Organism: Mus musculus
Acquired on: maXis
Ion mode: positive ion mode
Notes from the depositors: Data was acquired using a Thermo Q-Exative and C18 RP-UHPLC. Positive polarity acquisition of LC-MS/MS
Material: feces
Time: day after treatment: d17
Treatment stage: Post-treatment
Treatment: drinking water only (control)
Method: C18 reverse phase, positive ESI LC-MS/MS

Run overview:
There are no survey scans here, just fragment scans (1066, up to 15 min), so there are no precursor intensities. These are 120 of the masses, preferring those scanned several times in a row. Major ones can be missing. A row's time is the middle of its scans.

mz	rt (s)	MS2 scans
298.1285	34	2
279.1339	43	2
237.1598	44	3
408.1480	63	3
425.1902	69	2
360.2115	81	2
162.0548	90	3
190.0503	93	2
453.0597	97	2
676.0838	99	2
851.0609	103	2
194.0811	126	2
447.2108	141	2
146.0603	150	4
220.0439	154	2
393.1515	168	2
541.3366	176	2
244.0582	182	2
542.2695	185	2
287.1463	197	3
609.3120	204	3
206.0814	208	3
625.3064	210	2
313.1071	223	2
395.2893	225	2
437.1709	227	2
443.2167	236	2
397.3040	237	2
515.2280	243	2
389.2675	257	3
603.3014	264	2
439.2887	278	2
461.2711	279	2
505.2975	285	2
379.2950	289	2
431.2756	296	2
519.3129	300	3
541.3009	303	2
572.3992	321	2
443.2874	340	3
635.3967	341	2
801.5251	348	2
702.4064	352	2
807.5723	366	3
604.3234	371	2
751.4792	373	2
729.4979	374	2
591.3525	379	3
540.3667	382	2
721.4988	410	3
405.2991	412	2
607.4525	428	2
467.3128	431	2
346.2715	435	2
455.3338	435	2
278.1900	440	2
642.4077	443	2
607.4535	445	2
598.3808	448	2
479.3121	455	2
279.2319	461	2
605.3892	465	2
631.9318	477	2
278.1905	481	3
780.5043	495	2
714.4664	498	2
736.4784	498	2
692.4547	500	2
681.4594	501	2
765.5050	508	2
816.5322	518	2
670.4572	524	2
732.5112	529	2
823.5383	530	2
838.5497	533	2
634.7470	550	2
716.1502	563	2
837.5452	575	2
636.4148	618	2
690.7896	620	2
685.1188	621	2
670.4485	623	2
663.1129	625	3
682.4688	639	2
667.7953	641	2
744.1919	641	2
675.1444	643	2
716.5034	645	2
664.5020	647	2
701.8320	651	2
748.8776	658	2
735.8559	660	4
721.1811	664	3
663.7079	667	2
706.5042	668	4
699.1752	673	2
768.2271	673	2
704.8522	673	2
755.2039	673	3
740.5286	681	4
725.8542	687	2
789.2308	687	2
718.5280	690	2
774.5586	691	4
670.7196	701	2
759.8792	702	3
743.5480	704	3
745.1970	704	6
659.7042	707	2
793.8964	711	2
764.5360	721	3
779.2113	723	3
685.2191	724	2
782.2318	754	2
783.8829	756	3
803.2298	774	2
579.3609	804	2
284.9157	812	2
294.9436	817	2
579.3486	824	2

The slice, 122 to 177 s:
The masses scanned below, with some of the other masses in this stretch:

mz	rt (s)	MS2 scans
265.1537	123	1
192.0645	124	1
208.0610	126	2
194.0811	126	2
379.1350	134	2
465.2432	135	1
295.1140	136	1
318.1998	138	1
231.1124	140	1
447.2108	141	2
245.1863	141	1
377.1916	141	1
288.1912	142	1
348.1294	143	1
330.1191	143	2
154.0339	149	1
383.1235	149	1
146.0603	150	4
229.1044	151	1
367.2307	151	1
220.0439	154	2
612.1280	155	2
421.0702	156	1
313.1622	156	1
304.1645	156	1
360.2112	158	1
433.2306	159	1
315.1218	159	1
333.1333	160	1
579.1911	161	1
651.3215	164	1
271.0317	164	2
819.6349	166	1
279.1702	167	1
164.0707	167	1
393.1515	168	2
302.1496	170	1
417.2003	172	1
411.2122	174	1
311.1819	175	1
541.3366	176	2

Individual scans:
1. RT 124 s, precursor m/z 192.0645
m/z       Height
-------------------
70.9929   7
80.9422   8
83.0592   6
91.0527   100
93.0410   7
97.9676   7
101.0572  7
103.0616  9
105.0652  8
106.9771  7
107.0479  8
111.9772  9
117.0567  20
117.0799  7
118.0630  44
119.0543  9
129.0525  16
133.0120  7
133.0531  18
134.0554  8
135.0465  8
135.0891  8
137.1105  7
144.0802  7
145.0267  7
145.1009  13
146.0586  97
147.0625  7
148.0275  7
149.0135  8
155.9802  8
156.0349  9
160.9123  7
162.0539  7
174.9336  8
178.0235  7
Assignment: Likely formula C10H9NO3 ([M+H]+, ion C10H10NO3+).

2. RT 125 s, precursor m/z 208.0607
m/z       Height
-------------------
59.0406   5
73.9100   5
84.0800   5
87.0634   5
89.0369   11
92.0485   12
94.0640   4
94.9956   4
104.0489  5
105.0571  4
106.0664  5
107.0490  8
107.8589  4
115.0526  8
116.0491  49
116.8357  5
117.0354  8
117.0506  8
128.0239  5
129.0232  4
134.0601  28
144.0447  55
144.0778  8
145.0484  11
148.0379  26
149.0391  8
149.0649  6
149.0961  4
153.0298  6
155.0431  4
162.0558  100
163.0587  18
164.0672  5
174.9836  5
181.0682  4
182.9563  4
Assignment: Likely formula C10H9NO4 ([M+H]+, ion C10H10NO4+). Estimated probability 0.95. Class: Indoles and derivatives.
Fragment ions:
- m/z 162.0558 C9H8NO2+ (loss of CH2O2)
- m/z 148.0379 C8H6NO2+ (loss of C2H4O2)
- m/z 144.0447 C9H6NO+ (loss of CH2O2 + H2O)
- m/z 134.0601 C8H8NO+ (loss of C2H2O3)
- m/z 116.0491 C8H6N+ (loss of C2H4O4)
- m/z 107.0490 C7H7O+
- m/z 104.0489 C7H6N+
- m/z 94.0640 C6H8N+
- m/z 92.0485 C6H6N+
Ranked candidates for C10H9NO4 [M+H]+:
- 14% 2-(7-hydroxy-2-oxo-1,3-dihydroindol-3-yl)acetic acid, O=C(O)CC1C(=O)Nc2c(O)cccc21
- 5% 2-(6-hydroxy-2-oxo-1,3-dihydroindol-3-yl)acetic acid, O=C(O)CC1C(=O)Nc2cc(O)ccc21
- 3% 2-(5-hydroxy-2-oxo-1,3-dihydroindol-3-yl)acetic acid, O=C(O)CC1C(=O)Nc2ccc(O)cc21 (in silico)
- 78% something else

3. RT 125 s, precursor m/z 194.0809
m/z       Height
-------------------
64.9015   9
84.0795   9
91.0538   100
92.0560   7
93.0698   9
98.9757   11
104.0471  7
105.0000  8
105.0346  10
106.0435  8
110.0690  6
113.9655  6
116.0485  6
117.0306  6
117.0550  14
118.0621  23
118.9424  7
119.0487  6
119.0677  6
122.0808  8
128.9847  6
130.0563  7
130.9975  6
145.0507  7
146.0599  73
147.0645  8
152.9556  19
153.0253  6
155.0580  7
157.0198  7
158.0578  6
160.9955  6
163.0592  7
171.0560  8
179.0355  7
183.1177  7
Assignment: Likely formula C10H11NO3 ([M+H]+, ion C10H12NO3+). Estimated probability 0.79.
Fragment ions:
- m/z 146.0599 C9H8NO+ (loss of CH4O2)
- m/z 119.0487 C8H7O+ (loss of C2H5NO2)
- m/z 117.0550 C5H9O3+ (loss of C5H3N)
- m/z 116.0485 C8H6N+ (loss of C2H6O3)
- m/z 93.0698 C7H9+
- m/z 91.0538 C7H7+

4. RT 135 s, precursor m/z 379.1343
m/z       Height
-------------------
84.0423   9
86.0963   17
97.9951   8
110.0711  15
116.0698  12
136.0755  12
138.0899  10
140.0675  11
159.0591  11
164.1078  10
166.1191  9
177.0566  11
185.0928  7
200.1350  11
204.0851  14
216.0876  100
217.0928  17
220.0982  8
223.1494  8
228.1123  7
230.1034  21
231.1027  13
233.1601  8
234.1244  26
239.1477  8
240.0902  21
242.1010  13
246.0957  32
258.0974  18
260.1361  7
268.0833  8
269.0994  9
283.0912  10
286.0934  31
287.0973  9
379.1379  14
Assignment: Small ions: 164.1078 C10H14NO+, 116.0698 C5H10NO2+, 86.0963 C5H12N+. Often a marker: 86.0963 (leucine or isoleucine immonium); isomers are possible.

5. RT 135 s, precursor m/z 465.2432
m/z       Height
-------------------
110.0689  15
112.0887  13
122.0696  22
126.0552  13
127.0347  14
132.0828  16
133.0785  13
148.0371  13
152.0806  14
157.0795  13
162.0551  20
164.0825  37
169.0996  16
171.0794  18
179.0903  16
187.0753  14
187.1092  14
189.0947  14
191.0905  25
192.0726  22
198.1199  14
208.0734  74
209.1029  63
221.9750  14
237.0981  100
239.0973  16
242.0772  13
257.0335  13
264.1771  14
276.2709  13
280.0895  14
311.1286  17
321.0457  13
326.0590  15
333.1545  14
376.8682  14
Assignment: No annotation.

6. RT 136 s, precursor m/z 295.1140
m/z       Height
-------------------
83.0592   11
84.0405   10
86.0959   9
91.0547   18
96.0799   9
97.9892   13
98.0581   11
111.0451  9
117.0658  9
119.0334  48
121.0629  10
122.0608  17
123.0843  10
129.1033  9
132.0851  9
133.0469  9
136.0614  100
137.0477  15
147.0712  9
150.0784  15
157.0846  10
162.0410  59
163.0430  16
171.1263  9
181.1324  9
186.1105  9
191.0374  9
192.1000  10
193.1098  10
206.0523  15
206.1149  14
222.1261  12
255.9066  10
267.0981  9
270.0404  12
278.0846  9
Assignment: Tentative composition C11H15N6O4+. This scan alone may not settle the call. Estimated probability 0.82.
Fragment ions:
- m/z 162.0410 C6H4N5O+
- m/z 122.0608 C7H8NO+
- m/z 119.0334 C4H7O4+
- m/z 117.0658 C4H9N2O2+
- m/z 96.0799 C6H10N+
- m/z 91.0547 C7H7+
- m/z 86.0959 C5H12N+
- m/z 83.0592 C4H7N2+

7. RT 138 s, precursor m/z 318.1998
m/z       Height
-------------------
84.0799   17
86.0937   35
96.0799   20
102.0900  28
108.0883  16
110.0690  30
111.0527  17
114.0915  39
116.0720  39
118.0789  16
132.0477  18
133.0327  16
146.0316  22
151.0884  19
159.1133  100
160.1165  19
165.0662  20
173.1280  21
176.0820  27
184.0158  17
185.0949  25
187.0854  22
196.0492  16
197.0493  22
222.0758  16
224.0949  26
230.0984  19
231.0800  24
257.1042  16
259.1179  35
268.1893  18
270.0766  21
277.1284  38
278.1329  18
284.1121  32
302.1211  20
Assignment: Tentative composition C14H28N3O5+. This scan alone may not settle the call.

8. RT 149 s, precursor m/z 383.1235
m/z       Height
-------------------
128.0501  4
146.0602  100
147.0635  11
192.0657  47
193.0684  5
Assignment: The ion is C20H19N2O6+. Estimated probability 0.98.
Fragment ions:
- m/z 192.0657 C10H10NO3+
- m/z 146.0602 C9H8NO+

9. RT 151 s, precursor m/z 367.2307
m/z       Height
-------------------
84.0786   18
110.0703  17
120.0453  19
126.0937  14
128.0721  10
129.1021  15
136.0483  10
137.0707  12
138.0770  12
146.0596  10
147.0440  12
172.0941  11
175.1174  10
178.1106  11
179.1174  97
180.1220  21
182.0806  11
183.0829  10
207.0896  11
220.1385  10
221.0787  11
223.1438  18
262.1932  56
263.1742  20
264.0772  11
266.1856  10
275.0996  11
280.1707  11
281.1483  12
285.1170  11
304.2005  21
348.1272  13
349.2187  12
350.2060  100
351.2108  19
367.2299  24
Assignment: Tentative composition C18H31N4O4+. This scan alone may not settle the call. Estimated probability 0.71.
Fragment ions:
- m/z 367.2299 C18H31N4O4+ (precursor)
- m/z 350.2060 C18H28N3O4+ (loss of NH3)
- m/z 304.2005 C17H26N3O2+ (loss of CH5NO2)
- m/z 281.1483 C14H21N2O4+ (loss of C4H10N2)
- m/z 266.1856 C14H24N3O2+
- m/z 263.1742 C15H23N2O2+
- m/z 223.1438 C12H19N2O2+
- m/z 182.0806 C9H12NO3+
- m/z 179.1174 C10H15N2O+
- m/z 175.1174 C6H15N4O2+
- m/z 147.0440 C9H7O2+
- m/z 146.0596 C9H8NO+
- m/z 138.0770 C4H12NO4+
- m/z 137.0707 C7H9N2O+
- m/z 129.1021 C6H13N2O+
- m/z 120.0453 C7H6NO+
- m/z 110.0703 C5H8N3+

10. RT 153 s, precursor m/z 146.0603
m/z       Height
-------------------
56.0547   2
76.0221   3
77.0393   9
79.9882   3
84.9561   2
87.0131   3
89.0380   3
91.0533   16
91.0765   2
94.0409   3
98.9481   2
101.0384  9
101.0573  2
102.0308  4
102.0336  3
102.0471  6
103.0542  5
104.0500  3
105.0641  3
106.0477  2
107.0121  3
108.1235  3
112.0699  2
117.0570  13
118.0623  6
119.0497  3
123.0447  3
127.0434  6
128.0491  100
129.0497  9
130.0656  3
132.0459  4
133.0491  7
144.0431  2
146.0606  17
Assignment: The ion is C9H8NO+. Estimated probability 1.00.
Fragment ions:
- m/z 146.0606 C9H8NO+ (precursor)
- m/z 128.0491 C9H6N+ (loss of H2O)
- m/z 103.0542 C8H7+ (loss of HNCO)
- m/z 101.0384 C8H5+ (loss of CH3NO)
- m/z 91.0533 C7H7+ (loss of C2HNO)
- m/z 77.0393 C6H5+ (loss of C3H3NO)

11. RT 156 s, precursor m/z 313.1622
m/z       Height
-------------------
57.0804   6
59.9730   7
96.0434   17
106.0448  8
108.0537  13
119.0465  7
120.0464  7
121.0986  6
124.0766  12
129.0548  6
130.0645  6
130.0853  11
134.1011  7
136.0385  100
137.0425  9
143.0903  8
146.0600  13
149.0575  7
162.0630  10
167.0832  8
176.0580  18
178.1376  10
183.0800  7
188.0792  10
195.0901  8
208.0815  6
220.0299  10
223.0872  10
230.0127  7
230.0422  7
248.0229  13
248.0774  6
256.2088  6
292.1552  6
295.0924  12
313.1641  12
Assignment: Small ions: 130.0645 C9H8N+, 124.0766 C7H10NO+.

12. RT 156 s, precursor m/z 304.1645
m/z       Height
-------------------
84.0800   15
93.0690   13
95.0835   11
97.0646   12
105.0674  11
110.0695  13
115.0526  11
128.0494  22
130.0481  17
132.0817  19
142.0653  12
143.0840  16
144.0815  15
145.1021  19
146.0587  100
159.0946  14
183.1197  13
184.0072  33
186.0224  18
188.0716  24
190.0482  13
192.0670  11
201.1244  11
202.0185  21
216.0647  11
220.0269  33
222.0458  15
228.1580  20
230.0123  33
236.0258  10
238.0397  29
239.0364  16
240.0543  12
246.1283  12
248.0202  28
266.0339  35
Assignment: Tentative composition C16H22N3O3+. Some main peaks are unassigned, so the spectrum may be mixed.

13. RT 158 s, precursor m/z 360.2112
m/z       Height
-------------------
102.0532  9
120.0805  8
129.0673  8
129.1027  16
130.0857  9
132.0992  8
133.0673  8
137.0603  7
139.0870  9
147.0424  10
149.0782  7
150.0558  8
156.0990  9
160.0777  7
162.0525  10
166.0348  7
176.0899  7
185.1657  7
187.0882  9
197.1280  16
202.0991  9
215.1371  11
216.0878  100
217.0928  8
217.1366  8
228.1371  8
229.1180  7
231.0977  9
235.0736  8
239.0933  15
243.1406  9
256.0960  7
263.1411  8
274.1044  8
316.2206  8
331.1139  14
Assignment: Likely formula C16H29N3O6 ([M+H]+, ion C16H30N3O6+). This scan alone may not settle the call. Estimated probability 0.75.
Fragment ions:
- m/z 316.2206 C15H30N3O4+ (loss of CO2)
- m/z 274.1044 C10H16N3O6+ (loss of C6H14)
- m/z 231.0977 C9H15N2O5+
- m/z 229.1180 C10H17N2O4+
- m/z 228.1371 C15H18NO+
- m/z 216.0878 C9H14NO5+
- m/z 215.1371 C10H19N2O3+
- m/z 197.1280 C10H17N2O2+
- m/z 185.1657 C10H21N2O+
- m/z 176.0899 C7H14NO4+
- m/z 166.0348 C4H8NO6+
- m/z 150.0558 C8H8NO2+
- m/z 139.0870 C7H11N2O+
- m/z 137.0603 C8H9O2+
- m/z 130.0857 C6H12NO2+
- m/z 129.1027 C6H13N2O+
- m/z 120.0805 C8H10N+

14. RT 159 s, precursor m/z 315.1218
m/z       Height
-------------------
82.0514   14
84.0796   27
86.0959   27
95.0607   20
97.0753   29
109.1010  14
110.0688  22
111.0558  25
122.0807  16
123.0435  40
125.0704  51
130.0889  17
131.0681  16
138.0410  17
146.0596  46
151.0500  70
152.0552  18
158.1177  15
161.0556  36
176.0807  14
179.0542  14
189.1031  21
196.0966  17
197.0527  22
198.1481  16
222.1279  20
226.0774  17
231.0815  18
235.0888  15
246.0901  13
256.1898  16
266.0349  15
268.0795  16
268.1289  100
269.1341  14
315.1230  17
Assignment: Small ions: 122.0807 C4H12NO3+, 111.0558 C5H7N2O+, 109.1010 C8H13+, 95.0607 C5H7N2+, 86.0959 C5H12N+, 84.0796 C5H10N+. Often a marker: 86.0959 (leucine or isoleucine immonium), 84.0796 (lysine or pipecolate immonium); isomers are possible.

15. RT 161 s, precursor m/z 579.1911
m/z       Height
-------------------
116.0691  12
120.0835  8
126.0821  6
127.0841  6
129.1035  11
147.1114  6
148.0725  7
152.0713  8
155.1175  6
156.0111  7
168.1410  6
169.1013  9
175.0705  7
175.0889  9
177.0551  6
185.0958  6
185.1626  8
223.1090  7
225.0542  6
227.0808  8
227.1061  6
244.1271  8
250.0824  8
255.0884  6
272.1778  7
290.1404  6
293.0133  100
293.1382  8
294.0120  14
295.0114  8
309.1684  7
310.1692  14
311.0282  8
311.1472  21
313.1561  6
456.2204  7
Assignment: Small ions: 169.1013 C13H13+, 152.0713 C8H10NO2+, 147.1114 C6H15N2O2+, 116.0691 C5H10NO2+.

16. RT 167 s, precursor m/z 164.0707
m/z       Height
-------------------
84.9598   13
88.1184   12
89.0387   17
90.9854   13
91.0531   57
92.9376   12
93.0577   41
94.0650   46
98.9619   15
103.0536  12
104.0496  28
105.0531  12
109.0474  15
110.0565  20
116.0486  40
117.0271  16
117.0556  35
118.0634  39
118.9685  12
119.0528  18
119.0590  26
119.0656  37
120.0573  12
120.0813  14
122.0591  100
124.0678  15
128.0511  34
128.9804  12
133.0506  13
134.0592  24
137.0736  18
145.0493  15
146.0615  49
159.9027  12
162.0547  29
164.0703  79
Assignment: The ion is C9H10NO2+. This scan alone may not settle the call.

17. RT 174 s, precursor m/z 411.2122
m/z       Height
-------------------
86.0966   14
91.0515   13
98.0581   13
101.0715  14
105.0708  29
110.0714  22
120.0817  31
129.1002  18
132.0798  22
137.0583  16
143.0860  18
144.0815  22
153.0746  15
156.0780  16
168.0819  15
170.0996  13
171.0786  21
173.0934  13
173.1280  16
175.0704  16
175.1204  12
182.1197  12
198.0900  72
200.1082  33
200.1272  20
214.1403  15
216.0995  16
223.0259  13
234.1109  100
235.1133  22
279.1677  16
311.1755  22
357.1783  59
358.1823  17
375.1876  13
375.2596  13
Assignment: Likely formula C20H30N2O7 ([M+H]+, ion C20H31N2O7+). This scan alone may not settle the call. Estimated probability 0.74.
Fragment ions:
- m/z 375.1876 C20H27N2O5+ (loss of 2 H2O)
- m/z 357.1783 C20H25N2O4+ (loss of 3 H2O)
- m/z 311.1755 C19H23N2O2+
- m/z 234.1109 C13H16NO3+
- m/z 200.1272 C10H18NO3+
- m/z 198.0900 C13H12NO+
- m/z 175.0704 C6H11N2O4+
- m/z 173.1280 C8H17N2O2+
- m/z 153.0746 C5H13O5+
- m/z 144.0815 C10H10N+
- m/z 143.0860 C11H11+
- m/z 137.0583 C8H9O2+
- m/z 132.0798 C9H10N+
- m/z 120.0817 C8H10N+
- m/z 105.0708 C8H9+
- m/z 101.0715 C4H9N2O+
- m/z 86.0966 C5H12N+

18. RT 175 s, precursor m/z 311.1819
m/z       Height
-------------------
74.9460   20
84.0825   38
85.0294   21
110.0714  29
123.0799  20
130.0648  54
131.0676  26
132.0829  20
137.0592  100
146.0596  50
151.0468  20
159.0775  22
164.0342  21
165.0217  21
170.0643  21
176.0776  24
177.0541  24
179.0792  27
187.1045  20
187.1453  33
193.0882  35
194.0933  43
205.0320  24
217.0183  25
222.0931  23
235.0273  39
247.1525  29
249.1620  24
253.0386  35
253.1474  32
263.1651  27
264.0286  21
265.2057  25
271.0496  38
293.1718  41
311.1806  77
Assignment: Neutral losses: H2O to 293.1718. Small ions: 130.0648 C9H8N+, 85.0294 C4H5O2+. Often a marker: 130.0648 (indole methylene); isomers are possible.

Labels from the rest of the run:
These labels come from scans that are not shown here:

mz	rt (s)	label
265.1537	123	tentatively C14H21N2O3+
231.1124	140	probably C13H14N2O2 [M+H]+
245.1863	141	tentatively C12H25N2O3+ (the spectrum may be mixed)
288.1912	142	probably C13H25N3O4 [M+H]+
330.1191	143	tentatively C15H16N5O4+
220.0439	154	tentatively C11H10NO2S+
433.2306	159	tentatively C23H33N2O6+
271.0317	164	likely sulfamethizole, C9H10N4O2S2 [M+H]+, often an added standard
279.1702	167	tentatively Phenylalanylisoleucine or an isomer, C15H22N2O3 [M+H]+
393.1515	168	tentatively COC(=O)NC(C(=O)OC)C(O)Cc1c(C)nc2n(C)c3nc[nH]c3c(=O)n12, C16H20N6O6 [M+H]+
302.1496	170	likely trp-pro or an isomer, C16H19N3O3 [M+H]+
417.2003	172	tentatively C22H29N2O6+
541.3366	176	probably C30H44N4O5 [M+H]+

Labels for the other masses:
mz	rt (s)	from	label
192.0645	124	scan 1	probably C10H9NO3 [M+H]+
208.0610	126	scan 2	probably C10H9NO4 [M+H]+
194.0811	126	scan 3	probably C10H11NO3 [M+H]+
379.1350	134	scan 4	not assigned
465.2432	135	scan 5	not assigned
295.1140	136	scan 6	tentatively C11H15N6O4+
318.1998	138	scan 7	tentatively C14H28N3O5+
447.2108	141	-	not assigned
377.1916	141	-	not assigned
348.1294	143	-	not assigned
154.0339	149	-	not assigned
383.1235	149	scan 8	C20H19N2O6+
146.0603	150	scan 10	C9H8NO+
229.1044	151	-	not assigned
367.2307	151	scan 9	tentatively C18H31N4O4+
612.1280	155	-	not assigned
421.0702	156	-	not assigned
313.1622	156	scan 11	not assigned
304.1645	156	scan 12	tentatively C16H22N3O3+ (the spectrum may be mixed)
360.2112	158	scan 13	probably C16H29N3O6 [M+H]+
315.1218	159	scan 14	not assigned
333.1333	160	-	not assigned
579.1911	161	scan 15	not assigned
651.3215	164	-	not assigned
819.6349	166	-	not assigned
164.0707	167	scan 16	probably C9H10NO2+
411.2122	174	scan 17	probably C20H30N2O7 [M+H]+
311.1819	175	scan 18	not assigned